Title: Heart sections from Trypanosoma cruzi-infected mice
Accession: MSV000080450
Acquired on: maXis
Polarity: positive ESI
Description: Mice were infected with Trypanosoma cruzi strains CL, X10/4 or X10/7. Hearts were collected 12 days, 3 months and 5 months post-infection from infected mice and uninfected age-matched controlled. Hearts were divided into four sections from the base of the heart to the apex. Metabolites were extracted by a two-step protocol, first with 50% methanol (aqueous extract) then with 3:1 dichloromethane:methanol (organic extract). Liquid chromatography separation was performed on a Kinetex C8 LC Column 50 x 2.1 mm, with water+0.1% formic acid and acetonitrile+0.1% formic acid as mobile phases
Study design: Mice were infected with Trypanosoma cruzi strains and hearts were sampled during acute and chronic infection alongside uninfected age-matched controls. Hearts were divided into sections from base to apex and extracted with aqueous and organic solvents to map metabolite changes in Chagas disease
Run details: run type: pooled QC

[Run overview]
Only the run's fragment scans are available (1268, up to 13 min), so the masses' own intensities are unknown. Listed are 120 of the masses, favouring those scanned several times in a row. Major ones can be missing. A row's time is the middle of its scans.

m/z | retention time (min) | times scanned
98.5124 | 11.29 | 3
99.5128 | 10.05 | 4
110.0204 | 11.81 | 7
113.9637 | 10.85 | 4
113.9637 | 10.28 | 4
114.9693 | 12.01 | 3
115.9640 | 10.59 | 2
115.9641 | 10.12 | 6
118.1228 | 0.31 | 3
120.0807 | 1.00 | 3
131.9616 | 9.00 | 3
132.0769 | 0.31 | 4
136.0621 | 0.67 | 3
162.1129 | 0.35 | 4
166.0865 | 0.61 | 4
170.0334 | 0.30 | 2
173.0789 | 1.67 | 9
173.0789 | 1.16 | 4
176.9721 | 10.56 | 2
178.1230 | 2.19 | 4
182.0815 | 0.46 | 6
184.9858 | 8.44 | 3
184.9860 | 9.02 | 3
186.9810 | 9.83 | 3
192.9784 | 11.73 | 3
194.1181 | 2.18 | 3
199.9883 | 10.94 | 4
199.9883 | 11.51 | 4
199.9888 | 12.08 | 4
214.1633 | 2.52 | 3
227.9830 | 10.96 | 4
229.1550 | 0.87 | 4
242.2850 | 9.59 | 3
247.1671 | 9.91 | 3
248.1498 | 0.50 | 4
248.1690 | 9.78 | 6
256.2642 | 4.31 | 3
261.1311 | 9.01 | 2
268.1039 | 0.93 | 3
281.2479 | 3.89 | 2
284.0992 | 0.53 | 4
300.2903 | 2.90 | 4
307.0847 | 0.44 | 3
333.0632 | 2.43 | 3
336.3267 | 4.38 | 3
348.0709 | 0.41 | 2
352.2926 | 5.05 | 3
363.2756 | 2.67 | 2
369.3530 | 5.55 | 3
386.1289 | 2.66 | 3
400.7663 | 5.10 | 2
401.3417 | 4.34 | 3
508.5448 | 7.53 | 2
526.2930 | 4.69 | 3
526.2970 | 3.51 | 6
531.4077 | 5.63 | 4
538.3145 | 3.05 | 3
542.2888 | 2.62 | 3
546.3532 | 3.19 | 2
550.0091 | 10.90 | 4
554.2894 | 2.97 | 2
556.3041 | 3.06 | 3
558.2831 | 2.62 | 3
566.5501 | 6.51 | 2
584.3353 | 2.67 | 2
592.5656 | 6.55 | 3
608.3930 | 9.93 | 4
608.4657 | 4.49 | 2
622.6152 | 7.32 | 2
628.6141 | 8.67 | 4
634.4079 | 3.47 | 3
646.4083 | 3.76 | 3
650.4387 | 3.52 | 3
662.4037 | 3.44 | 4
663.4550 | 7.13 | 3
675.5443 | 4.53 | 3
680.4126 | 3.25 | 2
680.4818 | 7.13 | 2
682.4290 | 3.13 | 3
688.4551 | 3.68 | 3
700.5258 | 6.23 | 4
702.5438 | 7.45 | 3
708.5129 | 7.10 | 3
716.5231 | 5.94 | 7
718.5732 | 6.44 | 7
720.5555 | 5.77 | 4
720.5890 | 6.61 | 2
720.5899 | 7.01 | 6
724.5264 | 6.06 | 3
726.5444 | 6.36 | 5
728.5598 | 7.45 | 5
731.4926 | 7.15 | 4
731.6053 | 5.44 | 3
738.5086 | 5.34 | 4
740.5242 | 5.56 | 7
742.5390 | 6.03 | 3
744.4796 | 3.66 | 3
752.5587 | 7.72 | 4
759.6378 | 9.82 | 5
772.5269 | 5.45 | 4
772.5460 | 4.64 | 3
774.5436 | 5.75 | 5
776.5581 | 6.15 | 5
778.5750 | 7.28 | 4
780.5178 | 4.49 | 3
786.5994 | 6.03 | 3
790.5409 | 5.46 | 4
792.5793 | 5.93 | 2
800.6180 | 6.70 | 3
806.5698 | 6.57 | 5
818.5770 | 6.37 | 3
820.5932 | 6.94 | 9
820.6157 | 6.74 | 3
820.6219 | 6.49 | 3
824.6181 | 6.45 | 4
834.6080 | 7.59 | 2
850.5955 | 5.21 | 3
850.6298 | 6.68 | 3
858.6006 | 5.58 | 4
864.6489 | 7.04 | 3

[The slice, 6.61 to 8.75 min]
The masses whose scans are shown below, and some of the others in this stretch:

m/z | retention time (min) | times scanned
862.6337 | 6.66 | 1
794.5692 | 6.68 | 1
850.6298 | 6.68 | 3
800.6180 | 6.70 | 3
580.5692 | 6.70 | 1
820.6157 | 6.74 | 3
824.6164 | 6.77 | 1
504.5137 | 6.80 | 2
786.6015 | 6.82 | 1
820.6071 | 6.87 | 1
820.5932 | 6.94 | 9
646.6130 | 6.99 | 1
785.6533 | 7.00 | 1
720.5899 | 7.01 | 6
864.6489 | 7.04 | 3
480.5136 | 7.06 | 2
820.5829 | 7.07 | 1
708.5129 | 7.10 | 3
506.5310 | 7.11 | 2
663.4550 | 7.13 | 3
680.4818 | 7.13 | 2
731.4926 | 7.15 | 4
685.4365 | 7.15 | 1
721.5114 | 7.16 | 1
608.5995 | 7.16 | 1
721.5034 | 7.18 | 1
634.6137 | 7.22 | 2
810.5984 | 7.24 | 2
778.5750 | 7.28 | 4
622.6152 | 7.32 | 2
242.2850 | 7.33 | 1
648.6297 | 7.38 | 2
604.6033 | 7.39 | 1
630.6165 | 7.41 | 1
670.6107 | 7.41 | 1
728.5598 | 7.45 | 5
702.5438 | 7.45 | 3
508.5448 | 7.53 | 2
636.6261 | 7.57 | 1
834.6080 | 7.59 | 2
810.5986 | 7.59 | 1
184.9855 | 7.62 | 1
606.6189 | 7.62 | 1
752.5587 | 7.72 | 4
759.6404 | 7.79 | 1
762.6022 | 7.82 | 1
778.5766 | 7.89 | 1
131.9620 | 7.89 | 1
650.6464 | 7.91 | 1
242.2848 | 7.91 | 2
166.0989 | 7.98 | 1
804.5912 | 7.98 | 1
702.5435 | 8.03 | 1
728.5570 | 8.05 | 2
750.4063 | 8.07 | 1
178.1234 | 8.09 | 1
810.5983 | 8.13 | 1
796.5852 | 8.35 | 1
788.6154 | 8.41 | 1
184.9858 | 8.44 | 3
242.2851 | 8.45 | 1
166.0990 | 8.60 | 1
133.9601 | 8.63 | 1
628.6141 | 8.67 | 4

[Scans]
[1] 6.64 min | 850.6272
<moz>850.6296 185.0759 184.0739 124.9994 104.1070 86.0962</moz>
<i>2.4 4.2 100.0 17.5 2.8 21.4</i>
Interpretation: C49H89NO8P+; most likely C49H88NO8P as [M+H]+. No structure assigned. Class: Glycerophospholipids.

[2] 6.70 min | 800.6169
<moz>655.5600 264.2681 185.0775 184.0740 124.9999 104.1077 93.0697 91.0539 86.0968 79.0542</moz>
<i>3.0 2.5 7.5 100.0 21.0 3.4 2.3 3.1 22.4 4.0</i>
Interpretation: Peaks explained: 86.0968 C5H12N+, 79.0542 C6H7+. Ion formula C45H87NO8P+; adduct and structure open. Class: Glycerophospholipids.

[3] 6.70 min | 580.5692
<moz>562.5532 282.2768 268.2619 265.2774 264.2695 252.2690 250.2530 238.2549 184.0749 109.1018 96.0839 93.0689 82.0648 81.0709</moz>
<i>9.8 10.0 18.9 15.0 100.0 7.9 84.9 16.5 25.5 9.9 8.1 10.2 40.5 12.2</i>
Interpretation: Fragments: 264.2695 C18H34N+, 250.2530 C17H32N+, 82.0648 C5H8N+, 81.0709 C6H9+. Fragments are those of a ceramide. Mass fits Cer 37:1;O2, C37H73NO3, as [M+H]+.

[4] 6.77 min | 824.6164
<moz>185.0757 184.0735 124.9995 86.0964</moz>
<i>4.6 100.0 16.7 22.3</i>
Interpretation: Ion formula C47H87NO8P+; adduct and structure open. Class: Glycerophospholipids.

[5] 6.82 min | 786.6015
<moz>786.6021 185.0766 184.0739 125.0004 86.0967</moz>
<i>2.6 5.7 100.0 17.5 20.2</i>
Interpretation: Level 3: PC 36:2 | C44H84NO8P | [M+H]+.

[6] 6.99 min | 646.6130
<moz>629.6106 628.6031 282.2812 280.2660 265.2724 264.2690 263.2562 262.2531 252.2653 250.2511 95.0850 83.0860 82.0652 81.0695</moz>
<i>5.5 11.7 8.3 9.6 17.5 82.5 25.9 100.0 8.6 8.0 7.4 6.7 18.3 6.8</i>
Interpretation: Assigned product ions: 264.2690 C18H34N+, 262.2531 C18H32N+. Cer 42:3;O2, C42H79NO3, [M+H]+; ceramide by its class-specific fragments. Sum composition; the individual chains are not resolved.

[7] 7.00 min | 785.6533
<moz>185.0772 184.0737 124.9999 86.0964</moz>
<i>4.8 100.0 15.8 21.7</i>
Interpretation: Lipid: SM 40:2;O2 (C45H89N2O6P, [M+H]+). Only the total of carbons and double bonds is known.

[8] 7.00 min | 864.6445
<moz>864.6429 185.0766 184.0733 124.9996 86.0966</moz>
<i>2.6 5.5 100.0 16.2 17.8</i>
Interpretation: PC 42:5, C50H90NO8P, [M+H]+; phosphatidylcholine by its class-specific fragments. Sum composition; the individual chains are not resolved.

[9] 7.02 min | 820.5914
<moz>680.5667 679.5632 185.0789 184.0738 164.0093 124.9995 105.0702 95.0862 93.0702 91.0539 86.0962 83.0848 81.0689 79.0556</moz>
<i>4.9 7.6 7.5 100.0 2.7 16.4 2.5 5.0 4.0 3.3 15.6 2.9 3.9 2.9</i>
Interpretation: Assigned ions: 95.0862 C7H11+, 86.0962 C5H12N+. C47H83NO8P+; most likely C47H82NO8P as [M+H]+. No structure assigned. Class: Glycerophospholipids.

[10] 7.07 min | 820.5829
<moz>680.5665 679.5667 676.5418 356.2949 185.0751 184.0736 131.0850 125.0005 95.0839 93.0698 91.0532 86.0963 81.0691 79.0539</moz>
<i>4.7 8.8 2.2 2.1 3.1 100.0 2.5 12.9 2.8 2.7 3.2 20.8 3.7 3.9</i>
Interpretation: Ion formula C47H83NO8P+; adduct and structure open. Class: Glycerophospholipids.

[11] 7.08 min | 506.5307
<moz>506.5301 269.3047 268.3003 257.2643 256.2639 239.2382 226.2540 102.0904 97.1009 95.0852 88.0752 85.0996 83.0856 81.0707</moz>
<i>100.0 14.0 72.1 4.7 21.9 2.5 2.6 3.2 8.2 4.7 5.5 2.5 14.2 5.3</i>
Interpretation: Fragments: 268.3003 C18H38N+, 256.2639 C16H34NO+, 97.1009 C7H13+, 88.0752 C4H10NO+, 83.0856 C6H11+, 81.0707 C6H9+. C34H68NO+; most likely C34H67NO as [M+H]+. No structure assigned. Class: Fatty Acyls.
Candidates for C34H67NO [M+H]+, with the chance of each:
- 0.51 N-[(Z)-octadec-9-enyl]hexadecanamide, CCCCCCCCC=CCCCCCCCCNC(=O)CCCCCCCCCCCCCCC
- 0.49 not listed

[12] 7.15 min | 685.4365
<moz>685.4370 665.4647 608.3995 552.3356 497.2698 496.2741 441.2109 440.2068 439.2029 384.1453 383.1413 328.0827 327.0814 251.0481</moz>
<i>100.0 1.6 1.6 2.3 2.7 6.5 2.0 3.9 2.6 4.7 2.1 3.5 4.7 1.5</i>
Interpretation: [M+Na]+ of C42H63O4P, probably Tris(2,4-di-tert-butylphenyl)phosphate, CC(C)(C)c1ccc(OP(=O)(Oc2ccc(C(C)(C)C)cc2C(C)(C)C)Oc2ccc(C(C)(C)C)cc2C(C)(C)C)c(C(C)(C)C)c1.
Candidates for C42H63O4P [M+Na]+, with the chance of each:
- 0.76 Tris(2,4-di-tert-butylphenyl)phosphate, CC(C)(C)c1ccc(OP(=O)(Oc2ccc(C(C)(C)C)cc2C(C)(C)C)Oc2ccc(C(C)(C)C)cc2C(C)(C)C)c(C(C)(C)C)c1
- 0.24 not listed

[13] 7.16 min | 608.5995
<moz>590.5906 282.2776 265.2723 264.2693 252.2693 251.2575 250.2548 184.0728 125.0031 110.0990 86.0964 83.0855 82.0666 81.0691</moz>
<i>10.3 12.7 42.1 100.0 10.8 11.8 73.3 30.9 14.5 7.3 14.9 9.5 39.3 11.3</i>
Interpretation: Peaks explained: 282.2776 C18H36NO+, 264.2693 C18H34N+, 250.2548 C17H32N+, 81.0691 C6H9+. Fragments are those of a ceramide. Mass fits Cer 39:1;O2, C39H77NO3, as [M+H]+.

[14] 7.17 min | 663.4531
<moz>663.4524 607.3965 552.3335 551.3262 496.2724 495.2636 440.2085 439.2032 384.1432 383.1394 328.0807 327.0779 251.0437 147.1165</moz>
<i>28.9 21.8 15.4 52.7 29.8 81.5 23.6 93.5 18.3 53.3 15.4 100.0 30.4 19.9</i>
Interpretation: Elutes with scan 12, and together they fit one molecule, C42H63O4P, as [M+Na]+ there and [M+H]+ here. Peaks explained: 495.2636 C30H40O4P+, 439.2032 C26H32O4P+, 327.0779 C18H16O4P+. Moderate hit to Tris(2,4-di-tert-butylphenyl)phosphate, CC(C)(C)c1ccc(OP(=O)(Oc2ccc(C(C)(C)C)cc2C(C)(C)C)Oc2ccc(C(C)(C)C)cc2C(C)(C)C)c(C(C)(C)C)c1; C42H63O4P as [M+H]+. The formula is firmer than the structure. Belongs to Organic acids and derivatives / Organic phosphoric acids and derivatives.

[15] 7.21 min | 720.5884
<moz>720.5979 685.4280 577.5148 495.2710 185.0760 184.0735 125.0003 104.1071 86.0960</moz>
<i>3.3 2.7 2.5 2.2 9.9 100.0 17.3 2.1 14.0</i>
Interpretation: Lipid: PC O-32:0 (C40H82NO7P, [M+H]+).

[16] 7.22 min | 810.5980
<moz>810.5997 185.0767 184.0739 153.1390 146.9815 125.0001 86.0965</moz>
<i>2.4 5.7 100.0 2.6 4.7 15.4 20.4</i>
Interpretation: C46H85NO8P+; most likely C46H84NO8P as [M+H]+. No structure assigned. Class: Glycerophospholipids.

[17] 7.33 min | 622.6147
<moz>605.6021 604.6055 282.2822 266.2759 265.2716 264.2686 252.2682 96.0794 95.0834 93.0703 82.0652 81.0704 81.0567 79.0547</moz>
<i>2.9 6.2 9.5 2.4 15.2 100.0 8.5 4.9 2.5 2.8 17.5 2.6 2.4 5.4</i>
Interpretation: Assigned product ions: 264.2686 C18H34N+, 252.2682 C17H34N+, 82.0652 C5H8N+. ceramide; Cer 18:1;O2/22:0; C40H79NO3; [M+H]+.

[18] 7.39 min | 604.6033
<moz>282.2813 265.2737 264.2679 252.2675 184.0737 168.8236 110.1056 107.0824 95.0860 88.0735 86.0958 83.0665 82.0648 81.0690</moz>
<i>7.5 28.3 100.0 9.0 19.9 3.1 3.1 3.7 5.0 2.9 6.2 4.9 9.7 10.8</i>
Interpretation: Comes out with scan 17, and the two masses fit one molecule, C40H79NO3, as [M+H]+ there and [M+H-H2O]+ here. Fragment formulas: 264.2679 C18H34N+, 252.2675 C17H34N+, 82.0648 C5H8N+, 81.0690 C6H9+. Fragments are those of a ceramide. Mass fits Cer 18:1;O2/22:0, C40H79NO3, as [M+H-H2O]+.

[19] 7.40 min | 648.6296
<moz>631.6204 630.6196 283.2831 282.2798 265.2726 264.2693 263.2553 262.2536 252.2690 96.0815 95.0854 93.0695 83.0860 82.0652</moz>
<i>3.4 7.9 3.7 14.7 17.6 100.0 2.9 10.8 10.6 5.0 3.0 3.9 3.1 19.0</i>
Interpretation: Lipid: Cer 18:1;O2/24:1 (C42H81NO3, [M+H]+). Double-bond positions are not determined.

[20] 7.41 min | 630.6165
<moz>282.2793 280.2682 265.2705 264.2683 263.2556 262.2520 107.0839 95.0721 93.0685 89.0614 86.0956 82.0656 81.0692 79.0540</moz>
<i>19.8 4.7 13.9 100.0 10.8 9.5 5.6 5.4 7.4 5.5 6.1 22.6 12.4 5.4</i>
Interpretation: Appears at about the same time as scan 19, and together they fit one molecule, C42H81NO3, as [M+H]+ there and [M+H-H2O]+ here. Assigned ions: 282.2793 C18H36NO+, 264.2683 C18H34N+, 82.0656 C5H8N+. Level 3: Cer 18:1;O2/24:1 | C42H81NO3 | [M+H-H2O]+. Double-bond positions are not determined.

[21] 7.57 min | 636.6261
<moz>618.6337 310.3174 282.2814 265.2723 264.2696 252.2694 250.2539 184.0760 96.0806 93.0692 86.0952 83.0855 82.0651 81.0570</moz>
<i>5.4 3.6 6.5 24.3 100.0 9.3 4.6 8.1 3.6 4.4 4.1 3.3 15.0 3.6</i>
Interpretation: Assigned ions: 264.2696 C18H34N+, 82.0651 C5H8N+. Level 3: Cer 18:1;O2/23:0 | C41H81NO3 | [M+H]+.

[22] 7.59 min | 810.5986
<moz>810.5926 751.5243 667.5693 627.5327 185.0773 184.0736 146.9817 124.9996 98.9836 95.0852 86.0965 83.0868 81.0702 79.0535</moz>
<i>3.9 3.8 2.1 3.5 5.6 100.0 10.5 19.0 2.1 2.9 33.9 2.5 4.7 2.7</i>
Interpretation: Assigned product ions: 86.0965 C5H12N+, 81.0702 C6H9+. C46H85NO8P+; most likely C46H84NO8P as [M+H]+. No structure assigned. Class: Glycerophospholipids.

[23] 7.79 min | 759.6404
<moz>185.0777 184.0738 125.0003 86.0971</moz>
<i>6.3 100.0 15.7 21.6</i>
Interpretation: Fragments are those of a sphingomyelin. Mass fits SM 38:1;O2, C43H87N2O6P, as [M+H]+. Sum composition; the individual chains are not resolved.

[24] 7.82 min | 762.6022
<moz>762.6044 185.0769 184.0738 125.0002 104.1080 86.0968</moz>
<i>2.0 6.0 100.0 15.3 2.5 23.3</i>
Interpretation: Fragments are those of a phosphatidylcholine. Mass fits PC 34:0, C42H84NO8P, as [M+H]+. Sum composition; the individual chains are not resolved.

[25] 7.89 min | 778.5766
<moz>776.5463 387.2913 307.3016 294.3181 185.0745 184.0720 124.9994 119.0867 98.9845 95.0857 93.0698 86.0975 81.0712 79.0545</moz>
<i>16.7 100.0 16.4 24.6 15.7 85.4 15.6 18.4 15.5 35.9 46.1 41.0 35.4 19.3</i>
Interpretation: Fragment formulas: 387.2913 C25H39O3+, 93.0698 C7H9+. Ion formula C45H81NO7P+; adduct and structure open. Class: Glycerophospholipids.

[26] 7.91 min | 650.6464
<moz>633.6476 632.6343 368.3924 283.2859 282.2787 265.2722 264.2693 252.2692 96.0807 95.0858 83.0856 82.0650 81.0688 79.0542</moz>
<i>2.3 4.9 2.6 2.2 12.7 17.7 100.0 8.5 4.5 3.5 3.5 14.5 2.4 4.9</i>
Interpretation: Assigned product ions: 264.2693 C18H34N+, 82.0650 C5H8N+. Level 3: Cer 18:1;O2/24:0 | C42H83NO3 | [M+H]+.

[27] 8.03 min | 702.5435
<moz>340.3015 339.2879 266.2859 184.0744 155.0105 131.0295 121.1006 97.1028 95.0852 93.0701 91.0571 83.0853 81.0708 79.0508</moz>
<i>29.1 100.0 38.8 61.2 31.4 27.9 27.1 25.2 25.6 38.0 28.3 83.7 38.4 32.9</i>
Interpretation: Peaks explained: 339.2879 C21H39O3+, 83.0853 C6H11+. Ion formula C39H77NO7P+; adduct and structure open. Class: Glycerophospholipids.

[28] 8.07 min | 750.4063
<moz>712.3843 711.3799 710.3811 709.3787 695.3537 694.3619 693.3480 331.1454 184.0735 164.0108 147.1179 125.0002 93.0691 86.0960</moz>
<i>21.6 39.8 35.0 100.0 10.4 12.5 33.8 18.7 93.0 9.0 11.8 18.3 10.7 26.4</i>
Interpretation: Low-mass fragments fit 147.1179 C11H15+, 86.0960 C5H12N+.

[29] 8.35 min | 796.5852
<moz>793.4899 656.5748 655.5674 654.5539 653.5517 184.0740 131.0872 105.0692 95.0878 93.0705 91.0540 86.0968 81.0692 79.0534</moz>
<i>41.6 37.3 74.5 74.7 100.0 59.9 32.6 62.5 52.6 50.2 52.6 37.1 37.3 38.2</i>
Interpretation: Peaks explained: 655.5674 C43H75O4+, 105.0692 C8H9+, 93.0705 C7H9+, 91.0540 C7H7+, 81.0692 C6H9+, 79.0534 C6H7+. Ion formula C45H83NO8P+; adduct and structure open. Class: Glycerophospholipids.

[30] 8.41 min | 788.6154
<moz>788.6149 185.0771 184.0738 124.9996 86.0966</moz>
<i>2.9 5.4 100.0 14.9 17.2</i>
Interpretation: Level 3: PC 36:1 | C44H86NO8P | [M+H]+. Only the total of carbons and double bonds is known.

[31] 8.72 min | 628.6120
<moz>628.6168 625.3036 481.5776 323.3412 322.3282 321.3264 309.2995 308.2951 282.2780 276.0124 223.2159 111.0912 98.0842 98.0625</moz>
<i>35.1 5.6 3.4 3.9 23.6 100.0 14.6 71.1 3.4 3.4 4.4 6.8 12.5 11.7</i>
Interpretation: Peaks explained: 321.3264 C21H41N2+, 308.2951 C20H38NO+. Tentative composition C41H78N3O+.
Candidates for C41H78N3O [M]+, with the chance of each:
- 0.32 CCCCCCCCC=CCCCCCCCC(=O)NCC[N+]1(C)CCN=C1CCCCCCCC=CCCCCCCCC
- 0.04 CCCCCCCCCCCCCCCC=CC(=O)NCC[N+]1(C)CCN=C1C=CCCCCCCCCCCCCCCC
- 0.64 not listed

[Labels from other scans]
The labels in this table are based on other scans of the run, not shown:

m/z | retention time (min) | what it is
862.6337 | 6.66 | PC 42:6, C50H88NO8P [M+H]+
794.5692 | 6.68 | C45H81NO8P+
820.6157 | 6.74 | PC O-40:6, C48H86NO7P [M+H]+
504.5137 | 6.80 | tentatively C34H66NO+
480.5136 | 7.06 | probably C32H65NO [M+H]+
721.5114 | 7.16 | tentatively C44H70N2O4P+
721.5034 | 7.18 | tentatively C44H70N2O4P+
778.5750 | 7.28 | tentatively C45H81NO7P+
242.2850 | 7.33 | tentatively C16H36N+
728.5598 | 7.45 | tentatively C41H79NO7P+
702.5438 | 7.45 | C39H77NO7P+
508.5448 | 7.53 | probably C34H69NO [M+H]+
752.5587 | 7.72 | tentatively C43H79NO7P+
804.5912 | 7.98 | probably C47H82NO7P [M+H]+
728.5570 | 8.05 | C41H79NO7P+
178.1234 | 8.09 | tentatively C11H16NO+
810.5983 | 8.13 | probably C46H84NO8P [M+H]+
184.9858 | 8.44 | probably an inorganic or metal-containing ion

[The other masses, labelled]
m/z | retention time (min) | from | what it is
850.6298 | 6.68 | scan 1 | probably C49H88NO8P [M+H]+
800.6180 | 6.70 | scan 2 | C45H87NO8P+
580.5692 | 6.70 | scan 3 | Cer 37:1;O2, C37H73NO3 [M+H]+
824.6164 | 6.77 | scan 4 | C47H87NO8P+
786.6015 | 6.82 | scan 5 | PC 36:2, C44H84NO8P [M+H]+
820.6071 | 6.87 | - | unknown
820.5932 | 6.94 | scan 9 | probably C47H82NO8P [M+H]+
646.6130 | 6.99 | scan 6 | Cer 42:3;O2, C42H79NO3 [M+H]+
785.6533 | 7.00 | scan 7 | SM 40:2;O2, C45H89N2O6P [M+H]+
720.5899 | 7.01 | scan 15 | PC O-32:0, C40H82NO7P [M+H]+
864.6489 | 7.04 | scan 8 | PC 42:5, C50H90NO8P [M+H]+
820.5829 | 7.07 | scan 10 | C47H83NO8P+
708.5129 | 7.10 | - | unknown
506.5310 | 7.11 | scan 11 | probably C34H67NO [M+H]+
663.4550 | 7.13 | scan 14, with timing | probably [M+H]+ of the molecule that gives 685.4365 (likely Tris(2,4-di-tert-butylphenyl)phosphate), usually a lab contaminant
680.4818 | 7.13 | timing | probably [M+NH4]+ of the molecule that gives 685.4365 (likely Tris(2,4-di-tert-butylphenyl)phosphate), usually a lab contaminant
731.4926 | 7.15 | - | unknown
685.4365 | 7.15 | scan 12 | likely Tris(2,4-di-tert-butylphenyl)phosphate, C42H63O4P [M+Na]+, usually a lab contaminant
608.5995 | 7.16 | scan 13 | Cer 39:1;O2, C39H77NO3 [M+H]+
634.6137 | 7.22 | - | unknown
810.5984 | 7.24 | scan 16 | probably C46H84NO8P [M+H]+
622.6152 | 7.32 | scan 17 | Cer 18:1;O2/22:0, C40H79NO3 [M+H]+
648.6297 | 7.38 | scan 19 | Cer 18:1;O2/24:1, C42H81NO3 [M+H]+
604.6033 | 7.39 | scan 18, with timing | probably [M+H-H2O]+ of the molecule that gives 622.6152 (Cer 18:1;O2/22:0)
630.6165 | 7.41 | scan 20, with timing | probably [M+H-H2O]+ of the molecule that gives 648.6297 (Cer 18:1;O2/24:1)
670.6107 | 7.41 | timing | probably [M+Na]+ of the molecule that gives 648.6297 (Cer 18:1;O2/24:1)
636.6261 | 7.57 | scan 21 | Cer 18:1;O2/23:0, C41H81NO3 [M+H]+
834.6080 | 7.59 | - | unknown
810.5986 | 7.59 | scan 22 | probably C46H84NO8P [M+H]+
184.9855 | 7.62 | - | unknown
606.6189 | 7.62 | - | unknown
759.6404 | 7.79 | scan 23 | SM 38:1;O2, C43H87N2O6P [M+H]+
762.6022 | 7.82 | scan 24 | PC 34:0, C42H84NO8P [M+H]+
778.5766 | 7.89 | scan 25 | C45H81NO7P+
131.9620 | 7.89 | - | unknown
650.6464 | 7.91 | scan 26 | Cer 18:1;O2/24:0, C42H83NO3 [M+H]+
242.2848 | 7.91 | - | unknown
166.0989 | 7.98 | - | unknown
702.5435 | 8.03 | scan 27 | C39H77NO7P+
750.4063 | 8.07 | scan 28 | unknown
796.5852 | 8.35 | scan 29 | C45H83NO8P+
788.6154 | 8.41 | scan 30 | PC 36:1, C44H86NO8P [M+H]+
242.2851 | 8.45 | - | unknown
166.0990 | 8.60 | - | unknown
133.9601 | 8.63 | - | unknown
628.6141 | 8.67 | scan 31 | tentatively C41H78N3O+

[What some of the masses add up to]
- At 7.15 min, 3 masses probably come from one molecule, likely Tris(2,4-di-tert-butylphenyl)phosphate (C42H63O4P), usually a lab contaminant: 685.4365 [M+Na]+, 663.4550 [M+H]+ and 680.4818 [M+NH4]+.
- At 7.32 min, 2 masses probably come from one molecule, Cer 18:1;O2/22:0 (C40H79NO3): 622.6152 [M+H]+ and 604.6033 [M+H-H2O]+.
- At 7.38 min, 3 masses probably come from one molecule, Cer 18:1;O2/24:1 (C42H81NO3): 648.6297 [M+H]+, 670.6107 [M+Na]+ and 630.6165 [M+H-H2O]+.